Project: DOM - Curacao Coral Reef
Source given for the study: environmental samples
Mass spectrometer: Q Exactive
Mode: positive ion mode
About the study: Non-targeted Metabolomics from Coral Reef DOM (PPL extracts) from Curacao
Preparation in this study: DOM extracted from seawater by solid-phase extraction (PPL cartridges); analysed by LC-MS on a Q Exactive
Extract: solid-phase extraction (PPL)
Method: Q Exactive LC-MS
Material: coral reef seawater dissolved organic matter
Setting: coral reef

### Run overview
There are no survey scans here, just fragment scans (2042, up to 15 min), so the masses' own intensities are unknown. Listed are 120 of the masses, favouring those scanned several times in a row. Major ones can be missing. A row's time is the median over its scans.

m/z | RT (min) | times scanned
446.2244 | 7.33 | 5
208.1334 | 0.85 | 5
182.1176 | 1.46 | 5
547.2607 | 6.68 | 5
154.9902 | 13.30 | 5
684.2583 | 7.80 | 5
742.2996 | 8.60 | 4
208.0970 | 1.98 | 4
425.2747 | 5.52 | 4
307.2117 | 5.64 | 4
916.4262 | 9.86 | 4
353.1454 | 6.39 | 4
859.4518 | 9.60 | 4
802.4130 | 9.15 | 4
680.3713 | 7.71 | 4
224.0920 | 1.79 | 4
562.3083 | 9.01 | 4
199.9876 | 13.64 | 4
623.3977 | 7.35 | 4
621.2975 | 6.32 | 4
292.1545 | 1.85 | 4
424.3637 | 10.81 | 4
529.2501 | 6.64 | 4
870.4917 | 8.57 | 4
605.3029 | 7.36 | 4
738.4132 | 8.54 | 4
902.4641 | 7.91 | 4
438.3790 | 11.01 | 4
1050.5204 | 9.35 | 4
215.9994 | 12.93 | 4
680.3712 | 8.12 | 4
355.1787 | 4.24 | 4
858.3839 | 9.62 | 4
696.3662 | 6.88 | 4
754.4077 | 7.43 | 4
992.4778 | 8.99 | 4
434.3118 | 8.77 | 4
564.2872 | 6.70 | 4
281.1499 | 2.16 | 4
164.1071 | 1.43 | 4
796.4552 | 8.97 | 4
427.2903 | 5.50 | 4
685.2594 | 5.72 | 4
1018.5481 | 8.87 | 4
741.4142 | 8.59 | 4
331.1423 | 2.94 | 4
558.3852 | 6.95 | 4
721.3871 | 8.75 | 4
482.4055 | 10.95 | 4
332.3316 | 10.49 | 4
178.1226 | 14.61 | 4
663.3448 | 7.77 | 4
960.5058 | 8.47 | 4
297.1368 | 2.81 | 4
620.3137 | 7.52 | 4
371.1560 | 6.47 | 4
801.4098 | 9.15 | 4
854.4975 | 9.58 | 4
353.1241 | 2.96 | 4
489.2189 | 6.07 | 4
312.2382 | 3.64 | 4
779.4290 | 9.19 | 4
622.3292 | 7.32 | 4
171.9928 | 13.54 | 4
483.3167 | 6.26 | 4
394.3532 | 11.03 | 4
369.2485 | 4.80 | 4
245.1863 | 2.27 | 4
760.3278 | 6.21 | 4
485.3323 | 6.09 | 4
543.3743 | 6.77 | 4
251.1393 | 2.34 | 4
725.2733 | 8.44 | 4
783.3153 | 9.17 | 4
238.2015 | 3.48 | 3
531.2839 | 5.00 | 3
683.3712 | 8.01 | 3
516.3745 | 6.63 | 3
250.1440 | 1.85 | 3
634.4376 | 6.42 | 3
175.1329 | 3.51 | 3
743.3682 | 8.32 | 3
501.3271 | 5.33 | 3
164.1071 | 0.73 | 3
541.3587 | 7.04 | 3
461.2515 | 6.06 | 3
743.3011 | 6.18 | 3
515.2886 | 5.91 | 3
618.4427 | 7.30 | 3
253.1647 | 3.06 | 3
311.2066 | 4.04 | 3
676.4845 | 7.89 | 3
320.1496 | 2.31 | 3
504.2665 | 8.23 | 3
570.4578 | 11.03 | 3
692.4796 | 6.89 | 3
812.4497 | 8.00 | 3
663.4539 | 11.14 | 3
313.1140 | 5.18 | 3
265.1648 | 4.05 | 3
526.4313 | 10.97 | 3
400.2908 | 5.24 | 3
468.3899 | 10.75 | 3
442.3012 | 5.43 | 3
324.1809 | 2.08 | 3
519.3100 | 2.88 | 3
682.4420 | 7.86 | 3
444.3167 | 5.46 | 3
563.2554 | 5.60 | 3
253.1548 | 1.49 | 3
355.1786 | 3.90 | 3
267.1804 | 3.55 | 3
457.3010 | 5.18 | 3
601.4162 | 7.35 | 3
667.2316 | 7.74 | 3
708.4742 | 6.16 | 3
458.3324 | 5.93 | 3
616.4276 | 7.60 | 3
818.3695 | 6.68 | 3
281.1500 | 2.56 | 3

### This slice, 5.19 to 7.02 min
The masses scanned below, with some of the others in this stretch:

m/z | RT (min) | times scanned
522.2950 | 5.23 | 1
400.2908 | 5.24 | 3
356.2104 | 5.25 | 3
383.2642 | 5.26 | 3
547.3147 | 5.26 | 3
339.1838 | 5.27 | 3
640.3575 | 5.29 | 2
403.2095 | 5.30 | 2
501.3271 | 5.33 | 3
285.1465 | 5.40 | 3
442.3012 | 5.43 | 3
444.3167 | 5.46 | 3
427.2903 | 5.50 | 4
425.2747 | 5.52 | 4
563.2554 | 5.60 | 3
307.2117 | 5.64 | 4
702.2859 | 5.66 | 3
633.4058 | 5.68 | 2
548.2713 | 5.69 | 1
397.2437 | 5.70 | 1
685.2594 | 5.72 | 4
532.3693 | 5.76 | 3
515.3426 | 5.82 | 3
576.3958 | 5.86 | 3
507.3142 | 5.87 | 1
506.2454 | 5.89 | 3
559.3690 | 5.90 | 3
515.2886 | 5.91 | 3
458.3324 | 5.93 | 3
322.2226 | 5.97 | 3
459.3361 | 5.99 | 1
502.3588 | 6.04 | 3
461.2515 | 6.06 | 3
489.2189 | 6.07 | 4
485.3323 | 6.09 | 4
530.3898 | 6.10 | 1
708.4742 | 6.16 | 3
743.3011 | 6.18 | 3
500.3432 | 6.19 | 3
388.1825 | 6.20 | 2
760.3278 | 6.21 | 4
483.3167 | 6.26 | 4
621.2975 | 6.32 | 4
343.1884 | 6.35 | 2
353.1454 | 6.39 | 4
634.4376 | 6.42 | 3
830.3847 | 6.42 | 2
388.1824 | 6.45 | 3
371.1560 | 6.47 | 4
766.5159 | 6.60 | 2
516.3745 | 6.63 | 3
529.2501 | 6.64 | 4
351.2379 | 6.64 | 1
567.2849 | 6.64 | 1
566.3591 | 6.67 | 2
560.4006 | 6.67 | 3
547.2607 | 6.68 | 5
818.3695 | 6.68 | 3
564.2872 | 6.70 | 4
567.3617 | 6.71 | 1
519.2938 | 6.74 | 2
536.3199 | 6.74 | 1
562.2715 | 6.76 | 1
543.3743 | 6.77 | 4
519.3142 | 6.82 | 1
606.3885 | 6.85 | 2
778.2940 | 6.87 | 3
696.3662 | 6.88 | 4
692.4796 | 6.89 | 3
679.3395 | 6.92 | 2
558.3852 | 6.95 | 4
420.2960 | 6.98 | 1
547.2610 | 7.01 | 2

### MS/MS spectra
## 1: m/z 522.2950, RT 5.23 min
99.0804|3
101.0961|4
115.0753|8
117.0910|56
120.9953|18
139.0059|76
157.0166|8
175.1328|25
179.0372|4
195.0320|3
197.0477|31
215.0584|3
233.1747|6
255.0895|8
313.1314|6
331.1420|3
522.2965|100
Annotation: By mass alone: 117.0910 C6H13O2+, 115.0753 C6H11O2+. Ranked ion formulas (unconfirmed): C23H45N3O8P+ 0.35. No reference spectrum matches.

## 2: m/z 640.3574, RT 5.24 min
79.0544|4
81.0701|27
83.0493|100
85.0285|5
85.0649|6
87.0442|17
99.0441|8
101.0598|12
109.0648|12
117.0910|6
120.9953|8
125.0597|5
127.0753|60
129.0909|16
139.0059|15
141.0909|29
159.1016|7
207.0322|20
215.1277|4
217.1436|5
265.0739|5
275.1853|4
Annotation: Tentative composition C26H58NO14S+.
Peak formulas, by exact mass: 275.1853: C14H27O5+ | 265.0739: C10H17O6S+ | 217.1436: C11H21O4+ | 207.0322: C7H11O5S+ | 159.1016: C8H15O3+ | 141.0909: C8H13O2+ | 139.0059: C3H7O4S+ | 129.0909: C7H13O2+ | 127.0753: C7H11O2+ | 125.0597: C7H9O2+ | 120.9953: C3H5O3S+ | 117.0910: C6H13O2+ | 109.0648: C7H9O+ | 101.0598: C5H9O2+ | 99.0441: C5H7O2+ | 87.0442: C4H7O2+ | 85.0649: C5H9O+ | 85.0285: C4H5O2+ | 83.0493: C5H7O+ | 81.0701: C6H9+

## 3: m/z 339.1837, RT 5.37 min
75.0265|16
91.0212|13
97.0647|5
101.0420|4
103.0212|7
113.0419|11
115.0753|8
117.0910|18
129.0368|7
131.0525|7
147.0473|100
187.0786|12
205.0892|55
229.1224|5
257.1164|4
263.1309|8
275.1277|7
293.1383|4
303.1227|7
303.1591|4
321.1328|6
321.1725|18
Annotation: Tentative composition C15H31O6S+. This ion alone may not settle the call.
Peak formulas, by exact mass: 321.1725: C15H29O5S+ loss of H2O | 263.1309: C12H23O4S+ loss of C3H8O2 | 205.0892: C9H17O3S+ | 147.0473: C6H11O2S+ | 131.0525: C6H11OS+ | 129.0368: C6H9OS+ | 117.0910: C6H13O2+ | 115.0753: C6H11O2+ | 113.0419: C6H9S+ | 103.0212: C4H7OS+ | 101.0420: C5H9S+ | 97.0647: C6H9O+ | 91.0212: C3H7OS+ | 75.0265: C3H7S+

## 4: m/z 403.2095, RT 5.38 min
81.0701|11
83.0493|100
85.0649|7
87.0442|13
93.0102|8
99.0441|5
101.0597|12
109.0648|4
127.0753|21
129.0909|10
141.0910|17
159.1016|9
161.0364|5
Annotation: Tentative composition C17H36ClO8+.
Peak formulas, by exact mass: 161.0364: C7H10ClO2+ | 159.1016: C8H15O3+ | 141.0910: C8H13O2+ | 129.0909: C7H13O2+ | 127.0753: C7H11O2+ | 101.0597: C5H9O2+ | 99.0441: C5H7O2+ | 93.0102: C3H6ClO+ | 87.0442: C4H7O2+ | 85.0649: C5H9O+ | 83.0493: C5H7O+ | 81.0701: C6H9+
Chance of each structure for C17H35ClO8 [M+H]+: CC(O)COCC(COCC(C)O)(COCC(C)O)COCC(O)CCl (in silico), p=10% | none of these, p=90%

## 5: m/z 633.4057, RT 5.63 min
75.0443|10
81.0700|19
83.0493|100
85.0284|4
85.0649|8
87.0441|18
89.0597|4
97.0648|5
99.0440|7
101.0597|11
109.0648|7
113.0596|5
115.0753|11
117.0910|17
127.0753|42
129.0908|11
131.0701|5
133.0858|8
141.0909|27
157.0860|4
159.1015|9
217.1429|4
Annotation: Tentative composition C29H61O14+.
Peak formulas, by exact mass: 217.1429: C11H21O4+ | 159.1015: C8H15O3+ | 157.0860: C8H13O3+ | 141.0909: C8H13O2+ | 133.0858: C6H13O3+ | 131.0701: C6H11O3+ | 129.0908: C7H13O2+ | 127.0753: C7H11O2+ | 117.0910: C6H13O2+ | 115.0753: C6H11O2+ | 113.0596: C6H9O2+ | 109.0648: C7H9O+ | 101.0597: C5H9O2+ | 99.0440: C5H7O2+ | 97.0648: C6H9O+ | 87.0441: C4H7O2+ | 85.0649: C5H9O+ | 83.0493: C5H7O+ | 81.0700: C6H9+ | 75.0443: C3H7O2+

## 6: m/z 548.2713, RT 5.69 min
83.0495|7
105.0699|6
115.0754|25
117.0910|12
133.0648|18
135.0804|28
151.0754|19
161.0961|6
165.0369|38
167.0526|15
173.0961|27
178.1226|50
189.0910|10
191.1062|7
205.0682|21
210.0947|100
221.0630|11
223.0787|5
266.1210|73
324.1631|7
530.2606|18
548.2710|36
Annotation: Neutral losses: H2O to 530.2606. By mass alone: 151.0754 C9H11O2+, 135.0804 C9H11O+, 117.0910 C6H13O2+, 115.0754 C6H11O2+, 105.0699 C8H9+, 83.0495 C5H7O+. Ranked ion formulas (unconfirmed): C26H46NO7S2+ 0.28. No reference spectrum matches.

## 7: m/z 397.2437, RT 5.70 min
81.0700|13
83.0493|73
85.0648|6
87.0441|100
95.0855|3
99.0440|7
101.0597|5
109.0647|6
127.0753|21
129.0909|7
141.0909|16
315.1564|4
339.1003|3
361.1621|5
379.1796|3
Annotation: Tentative composition C18H37O9+. This spectrum alone may not be enough to confirm it.
Peak formulas, by exact mass: 141.0909: C8H13O2+ | 129.0909: C7H13O2+ | 127.0753: C7H11O2+ | 109.0647: C7H9O+ | 101.0597: C5H9O2+ | 99.0440: C5H7O2+ | 87.0441: C4H7O2+ | 85.0648: C5H9O+ | 83.0493: C5H7O+ | 81.0700: C6H9+

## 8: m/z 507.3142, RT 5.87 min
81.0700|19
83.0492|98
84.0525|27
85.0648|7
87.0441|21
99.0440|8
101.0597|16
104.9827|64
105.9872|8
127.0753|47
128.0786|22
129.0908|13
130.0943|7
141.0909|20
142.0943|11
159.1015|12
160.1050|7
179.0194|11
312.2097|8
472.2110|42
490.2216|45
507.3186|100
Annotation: By mass alone: 159.1015 C8H15O3+, 141.0909 C8H13O2+, 129.0908 C7H13O2+, 127.0753 C7H11O2+, 101.0597 C5H9O2+, 99.0440 C5H7O2+, 87.0441 C4H7O2+, 85.0648 C5H9O+, 83.0492 C5H7O+, 81.0700 C6H9+. Formula: undetermined. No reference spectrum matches.

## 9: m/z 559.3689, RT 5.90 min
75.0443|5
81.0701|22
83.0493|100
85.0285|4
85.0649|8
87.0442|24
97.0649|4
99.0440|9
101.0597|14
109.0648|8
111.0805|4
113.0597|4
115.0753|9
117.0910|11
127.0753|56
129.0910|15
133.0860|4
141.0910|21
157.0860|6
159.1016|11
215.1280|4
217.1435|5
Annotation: Tentative composition C26H55O12+. This ion alone may not settle the call.
Peak formulas, by exact mass: 217.1435: C11H21O4+ | 159.1016: C8H15O3+ | 157.0860: C8H13O3+ | 141.0910: C8H13O2+ | 129.0910: C7H13O2+ | 127.0753: C7H11O2+ | 117.0910: C6H13O2+ | 115.0753: C6H11O2+ | 111.0805: C7H11O+ | 109.0648: C7H9O+ | 101.0597: C5H9O2+ | 99.0440: C5H7O2+ | 97.0649: C6H9O+ | 87.0442: C4H7O2+ | 85.0649: C5H9O+ | 83.0493: C5H7O+ | 81.0701: C6H9+ | 75.0443: C3H7O2+

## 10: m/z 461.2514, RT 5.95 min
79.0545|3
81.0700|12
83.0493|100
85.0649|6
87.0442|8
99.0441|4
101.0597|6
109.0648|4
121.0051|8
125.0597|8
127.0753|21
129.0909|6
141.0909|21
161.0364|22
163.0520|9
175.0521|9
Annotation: By mass alone: 141.0909 C8H13O2+, 129.0909 C7H13O2+, 127.0753 C7H11O2+, 125.0597 C7H9O2+, 101.0597 C5H9O2+, 87.0442 C4H7O2+, 85.0649 C5H9O+, 83.0493 C5H7O+, 81.0700 C6H9+. Ranked ion formulas (unconfirmed): C24H38NaO7+ 0.27. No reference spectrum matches.

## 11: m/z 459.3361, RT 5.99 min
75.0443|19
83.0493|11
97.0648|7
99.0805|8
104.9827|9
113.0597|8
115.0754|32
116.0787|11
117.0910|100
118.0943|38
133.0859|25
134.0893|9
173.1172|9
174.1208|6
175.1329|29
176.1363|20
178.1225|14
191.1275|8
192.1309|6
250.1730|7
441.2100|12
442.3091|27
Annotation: Likely formula C21H44O9 ([M+NH4]+, ion C21H48NO9+). The selected precursor is its M+1 isotope peak.

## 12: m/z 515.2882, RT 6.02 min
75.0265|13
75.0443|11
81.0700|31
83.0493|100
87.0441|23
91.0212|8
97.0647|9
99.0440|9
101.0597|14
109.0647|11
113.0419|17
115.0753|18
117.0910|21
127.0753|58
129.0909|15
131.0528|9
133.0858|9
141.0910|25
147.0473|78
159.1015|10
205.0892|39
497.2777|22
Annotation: Neutral losses: H2O to 497.2777. By mass alone: 159.1015 C8H15O3+, 141.0910 C8H13O2+, 133.0858 C6H13O3+, 129.0909 C7H13O2+, 127.0753 C7H11O2+, 117.0910 C6H13O2+, 115.0753 C6H11O2+, 109.0647 C7H9O+, 101.0597 C5H9O2+, 99.0440 C5H7O2+, 97.0647 C6H9O+, 87.0441 C4H7O2+, 83.0493 C5H7O+, 81.0700 C6H9+, 75.0443 C3H7O2+. Ranked ion formulas (unconfirmed): C23H47O10S+ 0.15. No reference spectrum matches.

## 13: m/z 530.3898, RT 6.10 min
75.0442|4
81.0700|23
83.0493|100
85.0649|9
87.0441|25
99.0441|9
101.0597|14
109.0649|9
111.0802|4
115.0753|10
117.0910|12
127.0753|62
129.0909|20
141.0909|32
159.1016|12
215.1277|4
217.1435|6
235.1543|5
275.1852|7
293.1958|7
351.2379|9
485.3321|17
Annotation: Likely formula C25H52O10 ([M+NH4]+, ion C25H56NO10+).
Peak formulas, by exact mass: 485.3321: C23H49O10+ loss of C2H7N | 275.1852: C14H27O5+ | 235.1543: C11H23O5+ | 217.1435: C11H21O4+ | 215.1277: C11H19O4+ | 159.1016: C8H15O3+ | 141.0909: C8H13O2+ | 129.0909: C7H13O2+ | 127.0753: C7H11O2+ | 117.0910: C6H13O2+ | 115.0753: C6H11O2+ | 111.0802: C7H11O+ | 109.0649: C7H9O+ | 101.0597: C5H9O2+ | 99.0441: C5H7O2+ | 87.0441: C4H7O2+ | 85.0649: C5H9O+ | 83.0493: C5H7O+ | 81.0700: C6H9+

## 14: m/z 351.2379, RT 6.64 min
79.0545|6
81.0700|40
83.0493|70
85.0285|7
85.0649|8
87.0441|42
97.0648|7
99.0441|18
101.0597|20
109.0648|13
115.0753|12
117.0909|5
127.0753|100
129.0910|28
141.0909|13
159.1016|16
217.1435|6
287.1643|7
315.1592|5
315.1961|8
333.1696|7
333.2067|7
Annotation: Likely formula C17H34O7 ([M+H]+, ion C17H35O7+).
Peak formulas, by exact mass: 217.1435: C11H21O4+ | 159.1016: C8H15O3+ | 141.0909: C8H13O2+ | 129.0910: C7H13O2+ | 127.0753: C7H11O2+ | 117.0909: C6H13O2+ | 115.0753: C6H11O2+ | 109.0648: C7H9O+ | 101.0597: C5H9O2+ | 99.0441: C5H7O2+ | 97.0648: C6H9O+ | 87.0441: C4H7O2+ | 85.0649: C5H9O+ | 85.0285: C4H5O2+ | 83.0493: C5H7O+ | 81.0700: C6H9+ | 79.0545: C6H7+

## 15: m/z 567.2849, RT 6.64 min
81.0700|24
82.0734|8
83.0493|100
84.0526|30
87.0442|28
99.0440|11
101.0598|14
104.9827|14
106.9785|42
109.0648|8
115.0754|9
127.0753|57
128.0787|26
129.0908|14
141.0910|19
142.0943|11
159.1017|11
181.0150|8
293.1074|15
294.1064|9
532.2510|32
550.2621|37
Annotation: By mass alone: 159.1017 C8H15O3+, 141.0910 C8H13O2+, 129.0908 C7H13O2+, 127.0753 C7H11O2+, 115.0754 C6H11O2+, 109.0648 C7H9O+, 101.0598 C5H9O2+, 99.0440 C5H7O2+, 87.0442 C4H7O2+, 83.0493 C5H7O+, 81.0700 C6H9+. Formula: undetermined. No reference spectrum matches.

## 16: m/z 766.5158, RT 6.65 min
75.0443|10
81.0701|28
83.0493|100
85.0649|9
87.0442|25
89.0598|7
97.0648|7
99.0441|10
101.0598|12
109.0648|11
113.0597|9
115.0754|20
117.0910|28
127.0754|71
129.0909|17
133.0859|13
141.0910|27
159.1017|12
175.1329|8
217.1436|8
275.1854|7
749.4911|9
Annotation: By mass alone: 159.1017 C8H15O3+, 141.0910 C8H13O2+, 133.0859 C6H13O3+, 129.0909 C7H13O2+, 127.0754 C7H11O2+, 117.0910 C6H13O2+, 115.0754 C6H11O2+, 113.0597 C6H9O2+, 109.0648 C7H9O+, 101.0598 C5H9O2+, 99.0441 C5H7O2+, 97.0648 C6H9O+, 89.0598 C4H9O2+, 87.0442 C4H7O2+, 85.0649 C5H9O+, 83.0493 C5H7O+, 81.0701 C6H9+, 75.0443 C3H7O2+. Formula: undetermined. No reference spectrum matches.

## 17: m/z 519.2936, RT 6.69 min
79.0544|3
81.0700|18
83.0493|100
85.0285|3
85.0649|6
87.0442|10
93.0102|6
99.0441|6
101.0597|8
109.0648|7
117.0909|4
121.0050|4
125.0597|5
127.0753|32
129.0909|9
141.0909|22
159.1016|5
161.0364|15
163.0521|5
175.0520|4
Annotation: By mass alone: 159.1016 C8H15O3+, 141.0909 C8H13O2+, 129.0909 C7H13O2+, 127.0753 C7H11O2+, 109.0648 C7H9O+, 101.0597 C5H9O2+, 99.0441 C5H7O2+, 87.0442 C4H7O2+, 85.0649 C5H9O+, 83.0493 C5H7O+, 81.0700 C6H9+. Ranked ion formulas (unconfirmed): C27H44NaO8+ 0.15; C22H48O11P+ 0.12. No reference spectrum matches.

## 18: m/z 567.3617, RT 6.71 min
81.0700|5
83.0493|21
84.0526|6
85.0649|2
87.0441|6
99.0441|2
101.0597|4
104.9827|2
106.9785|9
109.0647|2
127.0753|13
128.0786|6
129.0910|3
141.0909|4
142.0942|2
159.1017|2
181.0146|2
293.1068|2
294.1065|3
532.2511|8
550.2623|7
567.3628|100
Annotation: By mass alone: 159.1017 C8H15O3+, 141.0909 C8H13O2+, 129.0910 C7H13O2+, 127.0753 C7H11O2+, 109.0647 C7H9O+, 101.0597 C5H9O2+, 99.0441 C5H7O2+, 87.0441 C4H7O2+, 85.0649 C5H9O+, 83.0493 C5H7O+, 81.0700 C6H9+. Formula: undetermined. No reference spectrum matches.

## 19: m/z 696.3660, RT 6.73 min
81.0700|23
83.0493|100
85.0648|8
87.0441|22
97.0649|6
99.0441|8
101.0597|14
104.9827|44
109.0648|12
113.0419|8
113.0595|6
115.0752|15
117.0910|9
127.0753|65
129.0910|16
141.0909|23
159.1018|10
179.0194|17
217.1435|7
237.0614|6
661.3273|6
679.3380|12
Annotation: Neutral losses: NH3 to 679.3380. Ranked ion formulas (unconfirmed): C42H54N3O2S2+ 0.80. The first would be C42H53N3O2S2 as [M+H]+. If C42H54N3O2S2+: fragment formulas: 679.3380 C42H51N2O2S2+, 661.3273 C42H49N2OS2+, 179.0194 C6H11O2S2+, 141.0909 C8H13O2+, 129.0910 C7H13O2+, 127.0753 C7H11O2+, 117.0910 C6H13O2+, 115.0752 C6H11O2+, 113.0595 C6H9O2+, 113.0419 C6H9S+, 109.0648 C7H9O+, 104.9827 C3H5S2+, 101.0597 C5H9O2+, 99.0441 C5H7O2+, 97.0649 C6H9O+, 87.0441 C4H7O2+, 85.0648 C5H9O+, 83.0493 C5H7O+, 81.0700 C6H9+. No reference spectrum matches.

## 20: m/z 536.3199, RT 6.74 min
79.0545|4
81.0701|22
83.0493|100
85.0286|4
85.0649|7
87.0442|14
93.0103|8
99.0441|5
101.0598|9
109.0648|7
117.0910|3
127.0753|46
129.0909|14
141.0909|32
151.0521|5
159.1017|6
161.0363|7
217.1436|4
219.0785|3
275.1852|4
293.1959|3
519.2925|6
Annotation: By mass alone: 159.1017 C8H15O3+, 141.0909 C8H13O2+, 129.0909 C7H13O2+, 127.0753 C7H11O2+, 109.0648 C7H9O+, 101.0598 C5H9O2+, 99.0441 C5H7O2+, 87.0442 C4H7O2+, 85.0649 C5H9O+, 83.0493 C5H7O+, 81.0701 C6H9+. Ranked ion formulas (unconfirmed): C27H47NNaO8+ 0.24. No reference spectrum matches.

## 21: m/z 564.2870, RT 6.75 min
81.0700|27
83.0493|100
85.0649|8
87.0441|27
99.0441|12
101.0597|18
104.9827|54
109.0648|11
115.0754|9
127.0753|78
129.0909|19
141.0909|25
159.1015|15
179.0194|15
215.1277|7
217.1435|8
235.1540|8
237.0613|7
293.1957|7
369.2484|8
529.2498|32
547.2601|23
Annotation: Neutral losses: NH3 to 547.2601, H2O + NH3 to 529.2498. By mass alone: 159.1015 C8H15O3+, 141.0909 C8H13O2+, 129.0909 C7H13O2+, 127.0753 C7H11O2+, 115.0754 C6H11O2+, 109.0648 C7H9O+, 101.0597 C5H9O2+, 99.0441 C5H7O2+, 87.0441 C4H7O2+, 85.0649 C5H9O+, 83.0493 C5H7O+, 81.0700 C6H9+. Formula: undetermined. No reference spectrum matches.

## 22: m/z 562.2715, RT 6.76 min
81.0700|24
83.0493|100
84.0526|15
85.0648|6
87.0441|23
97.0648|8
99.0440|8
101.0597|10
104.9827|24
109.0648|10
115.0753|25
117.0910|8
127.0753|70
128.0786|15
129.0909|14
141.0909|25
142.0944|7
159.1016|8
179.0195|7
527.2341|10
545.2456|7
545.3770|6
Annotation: Neutral losses: H2O + NH3 to 527.2341. Ranked ion formulas (unconfirmed): C22H44NO15+ 0.67; C35H36N3O4+ 0.10. The first would be C22H40O15 as [M+NH4]+. If C22H44NO15+: assigned ions: 545.2456 C22H41O15+, 527.2341 C22H39O14+, 179.0195 C5H7O7+, 159.1016 C8H15O3+, 141.0909 C8H13O2+, 129.0909 C7H13O2+, 127.0753 C7H11O2+, 117.0910 C6H13O2+, 115.0753 C6H11O2+, 109.0648 C7H9O+, 104.9827 C2HO5+, 101.0597 C5H9O2+, 99.0440 C5H7O2+, 97.0648 C6H9O+, 87.0441 C4H7O2+, 85.0648 C5H9O+, 83.0493 C5H7O+, 81.0700 C6H9+. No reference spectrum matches.

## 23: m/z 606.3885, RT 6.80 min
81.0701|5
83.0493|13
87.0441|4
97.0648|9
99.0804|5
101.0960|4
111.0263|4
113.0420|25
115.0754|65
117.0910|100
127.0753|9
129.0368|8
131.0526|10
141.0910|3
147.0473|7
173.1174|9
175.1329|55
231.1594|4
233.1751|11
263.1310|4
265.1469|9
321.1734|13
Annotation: By mass alone: 173.1174 C9H17O3+, 127.0753 C7H11O2+, 117.0910 C6H13O2+, 115.0754 C6H11O2+, 99.0804 C6H11O+, 97.0648 C6H9O+, 83.0493 C5H7O+. Formula: undetermined. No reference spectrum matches.

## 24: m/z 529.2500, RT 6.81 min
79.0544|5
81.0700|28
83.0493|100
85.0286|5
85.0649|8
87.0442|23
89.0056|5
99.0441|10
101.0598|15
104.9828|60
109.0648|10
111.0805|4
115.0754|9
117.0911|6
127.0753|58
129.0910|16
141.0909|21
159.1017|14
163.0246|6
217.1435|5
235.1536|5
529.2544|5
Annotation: By mass alone: 159.1017 C8H15O3+, 141.0909 C8H13O2+, 129.0910 C7H13O2+, 127.0753 C7H11O2+, 117.0911 C6H13O2+, 115.0754 C6H11O2+, 109.0648 C7H9O+, 101.0598 C5H9O2+, 99.0441 C5H7O2+, 87.0442 C4H7O2+, 85.0649 C5H9O+, 85.0286 C4H5O2+, 83.0493 C5H7O+, 81.0700 C6H9+, 79.0544 C6H7+. Formula: undetermined. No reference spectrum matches.

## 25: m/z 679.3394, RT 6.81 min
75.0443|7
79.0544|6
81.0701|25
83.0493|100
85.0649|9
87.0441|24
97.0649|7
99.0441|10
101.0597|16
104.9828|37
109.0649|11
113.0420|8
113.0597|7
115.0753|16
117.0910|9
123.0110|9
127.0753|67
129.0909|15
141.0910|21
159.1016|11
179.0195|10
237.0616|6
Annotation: By mass alone: 159.1016 C8H15O3+, 141.0910 C8H13O2+, 129.0909 C7H13O2+, 127.0753 C7H11O2+, 117.0910 C6H13O2+, 115.0753 C6H11O2+, 113.0597 C6H9O2+, 109.0649 C7H9O+, 101.0597 C5H9O2+, 99.0441 C5H7O2+, 97.0649 C6H9O+, 87.0441 C4H7O2+, 85.0649 C5H9O+, 83.0493 C5H7O+, 81.0701 C6H9+, 79.0544 C6H7+, 75.0443 C3H7O2+. Formula: undetermined. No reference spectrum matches.

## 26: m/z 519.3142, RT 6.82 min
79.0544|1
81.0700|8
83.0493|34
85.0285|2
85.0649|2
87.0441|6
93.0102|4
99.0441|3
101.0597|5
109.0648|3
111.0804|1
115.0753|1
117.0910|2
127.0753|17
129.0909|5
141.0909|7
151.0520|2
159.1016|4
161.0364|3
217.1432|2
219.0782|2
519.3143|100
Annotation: Likely formula C24H48O10 ([M+Na]+, ion C24H48NaO10+). This ion alone may not settle the call.
Peak formulas, by exact mass: 519.3143: precursor | 217.1432: C11H21O4+ | 159.1016: C8H15O3+ | 141.0909: C8H13O2+ | 129.0909: C7H13O2+ | 127.0753: C7H11O2+ | 117.0910: C6H13O2+ | 109.0648: C7H9O+ | 101.0597: C5H9O2+ | 99.0441: C5H7O2+ | 87.0441: C4H7O2+ | 85.0649: C5H9O+ | 85.0285: C4H5O2+ | 83.0493: C5H7O+ | 81.0700: C6H9+ | 79.0544: C6H7+

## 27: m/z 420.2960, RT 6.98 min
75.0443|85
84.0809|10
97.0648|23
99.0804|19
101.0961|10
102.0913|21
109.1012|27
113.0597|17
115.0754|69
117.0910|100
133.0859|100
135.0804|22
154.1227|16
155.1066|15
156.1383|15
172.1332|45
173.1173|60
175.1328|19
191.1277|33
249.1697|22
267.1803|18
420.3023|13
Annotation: Likely formula C21H41NO7 ([M+H]+, ion C21H42NO7+).
Peak formulas, by exact mass: 267.1803: C12H27O6+ | 249.1697: C12H25O5+ | 191.1277: C9H19O4+ | 175.1328: C9H19O3+ | 173.1173: C9H17O3+ | 172.1332: C9H18NO2+ | 156.1383: C9H18NO+ | 155.1066: C9H15O2+ | 154.1227: C9H16NO+ | 135.0804: C9H11O+ | 133.0859: C6H13O3+ | 117.0910: C6H13O2+ | 115.0754: C6H11O2+ | 113.0597: C6H9O2+ | 109.1012: C8H13+ | 102.0913: C5H12NO+ | 101.0961: C6H13O+ | 99.0804: C6H11O+ | 97.0648: C6H9O+ | 84.0809: C5H10N+ | 75.0443: C3H7O2+

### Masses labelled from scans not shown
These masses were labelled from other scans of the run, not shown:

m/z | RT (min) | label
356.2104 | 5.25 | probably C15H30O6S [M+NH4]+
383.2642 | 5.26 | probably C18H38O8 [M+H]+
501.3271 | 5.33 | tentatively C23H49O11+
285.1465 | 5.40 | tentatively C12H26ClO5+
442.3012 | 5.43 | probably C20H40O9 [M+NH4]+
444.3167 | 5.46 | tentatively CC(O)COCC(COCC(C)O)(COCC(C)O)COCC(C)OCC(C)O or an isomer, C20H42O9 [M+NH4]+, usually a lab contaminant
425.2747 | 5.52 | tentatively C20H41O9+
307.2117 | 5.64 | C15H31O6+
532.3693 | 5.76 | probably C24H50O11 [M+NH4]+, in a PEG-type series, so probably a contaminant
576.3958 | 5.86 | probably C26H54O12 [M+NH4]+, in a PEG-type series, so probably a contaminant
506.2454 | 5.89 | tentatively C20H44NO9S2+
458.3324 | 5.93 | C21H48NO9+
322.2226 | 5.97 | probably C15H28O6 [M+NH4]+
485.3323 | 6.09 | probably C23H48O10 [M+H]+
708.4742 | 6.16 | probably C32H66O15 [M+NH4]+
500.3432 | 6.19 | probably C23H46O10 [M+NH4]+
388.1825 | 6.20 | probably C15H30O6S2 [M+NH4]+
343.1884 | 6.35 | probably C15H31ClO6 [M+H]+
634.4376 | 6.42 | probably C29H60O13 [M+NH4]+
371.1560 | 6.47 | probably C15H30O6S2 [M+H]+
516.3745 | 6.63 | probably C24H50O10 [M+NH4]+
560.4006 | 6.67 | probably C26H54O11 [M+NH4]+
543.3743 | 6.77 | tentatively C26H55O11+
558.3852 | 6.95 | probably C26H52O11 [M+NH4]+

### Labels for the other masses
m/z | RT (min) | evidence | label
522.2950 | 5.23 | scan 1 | unlabelled
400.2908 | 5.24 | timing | probably [M+NH4]+ of the molecule that gives 383.2642 (C18H38O8)
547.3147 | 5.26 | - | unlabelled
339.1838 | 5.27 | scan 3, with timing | probably [M+H]+ of the molecule that gives 356.2104 (C15H30O6S)
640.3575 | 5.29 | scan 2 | tentatively C26H58NO14S+
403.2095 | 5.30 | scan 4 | tentatively C17H36ClO8+
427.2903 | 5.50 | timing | probably [M+H]+ of the molecule that gives 444.3167 (tentatively CC(O)COCC(COCC(C)O)(COCC(C)O)COCC(C)OCC(C)O or an isomer), usually a lab contaminant
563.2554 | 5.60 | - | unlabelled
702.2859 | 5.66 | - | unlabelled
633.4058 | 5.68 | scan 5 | tentatively C29H61O14+
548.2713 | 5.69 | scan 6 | unlabelled
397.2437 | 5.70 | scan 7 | tentatively C18H37O9+
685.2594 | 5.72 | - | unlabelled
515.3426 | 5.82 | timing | probably [M+H]+ of the molecule that gives 532.3693 (C24H50O11), in a PEG-type series, so probably a contaminant
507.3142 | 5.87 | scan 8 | unlabelled
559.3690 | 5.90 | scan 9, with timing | probably [M+H]+ of the molecule that gives 576.3958 (C26H54O12), in a PEG-type series, so probably a contaminant
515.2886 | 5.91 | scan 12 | unlabelled
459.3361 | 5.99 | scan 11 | perhaps an isotope peak of C21H48NO9+
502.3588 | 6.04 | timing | probably [M+NH4]+ of the molecule that gives 485.3323 (C23H48O10)
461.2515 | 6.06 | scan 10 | unlabelled
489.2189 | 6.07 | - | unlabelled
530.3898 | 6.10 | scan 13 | probably C25H52O10 [M+NH4]+
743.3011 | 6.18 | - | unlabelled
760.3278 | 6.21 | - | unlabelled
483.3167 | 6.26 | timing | probably [M+H]+ of the molecule that gives 500.3432 (C23H46O10)
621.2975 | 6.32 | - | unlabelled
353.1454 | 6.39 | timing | probably [M+H-H2O]+ of the molecule that gives 371.1560 (C15H30O6S2)
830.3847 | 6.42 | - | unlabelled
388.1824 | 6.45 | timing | probably [M+NH4]+ of the molecule that gives 371.1560 (C15H30O6S2)
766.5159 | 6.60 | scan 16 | unlabelled
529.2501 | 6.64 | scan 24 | unlabelled
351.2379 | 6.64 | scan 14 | probably C17H34O7 [M+H]+
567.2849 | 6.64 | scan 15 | unlabelled
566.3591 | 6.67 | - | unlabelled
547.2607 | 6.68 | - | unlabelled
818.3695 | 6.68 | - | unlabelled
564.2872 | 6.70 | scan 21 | unlabelled
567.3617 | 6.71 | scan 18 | unlabelled
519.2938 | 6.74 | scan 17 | unlabelled
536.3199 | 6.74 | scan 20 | unlabelled
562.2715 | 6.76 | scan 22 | unlabelled
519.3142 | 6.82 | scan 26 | probably C24H48O10 [M+Na]+
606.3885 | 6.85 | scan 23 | unlabelled
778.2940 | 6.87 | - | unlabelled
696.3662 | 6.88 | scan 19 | unlabelled
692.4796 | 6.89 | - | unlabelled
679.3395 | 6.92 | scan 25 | unlabelled
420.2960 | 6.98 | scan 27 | probably C21H41NO7 [M+H]+
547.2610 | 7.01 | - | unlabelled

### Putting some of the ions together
- At 5.25 min, 2 masses probably come from one molecule, C15H30O6S: 356.2104 [M+NH4]+ and 339.1838 [M+H]+.
- At 5.26 min, 2 masses probably come from one molecule, C18H38O8: 383.2642 [M+H]+ and 400.2908 [M+NH4]+.
- At 5.46 min, 2 masses probably come from one molecule, tentatively CC(O)COCC(COCC(C)O)(COCC(C)O)COCC(C)OCC(C)O or an isomer (C20H42O9), usually a lab contaminant: 444.3167 [M+NH4]+ and 427.2903 [M+H]+.
- At 5.76 min, 2 masses probably come from one molecule, C24H50O11, in a PEG-type series, so probably a contaminant: 532.3693 [M+NH4]+ and 515.3426 [M+H]+.
- At 5.86 min, 2 masses probably come from one molecule, C26H54O12, in a PEG-type series, so probably a contaminant: 576.3958 [M+NH4]+ and 559.3690 [M+H]+.
- At 6.09 min, 2 masses probably come from one molecule, C23H48O10: 485.3323 [M+H]+ and 502.3588 [M+NH4]+.
- At 6.19 min, 2 masses probably come from one molecule, C23H46O10: 500.3432 [M+NH4]+ and 483.3167 [M+H]+.
- At 6.47 min, 3 masses probably come from one molecule, C15H30O6S2: 371.1560 [M+H]+, 388.1824 [M+NH4]+ and 353.1454 [M+H-H2O]+.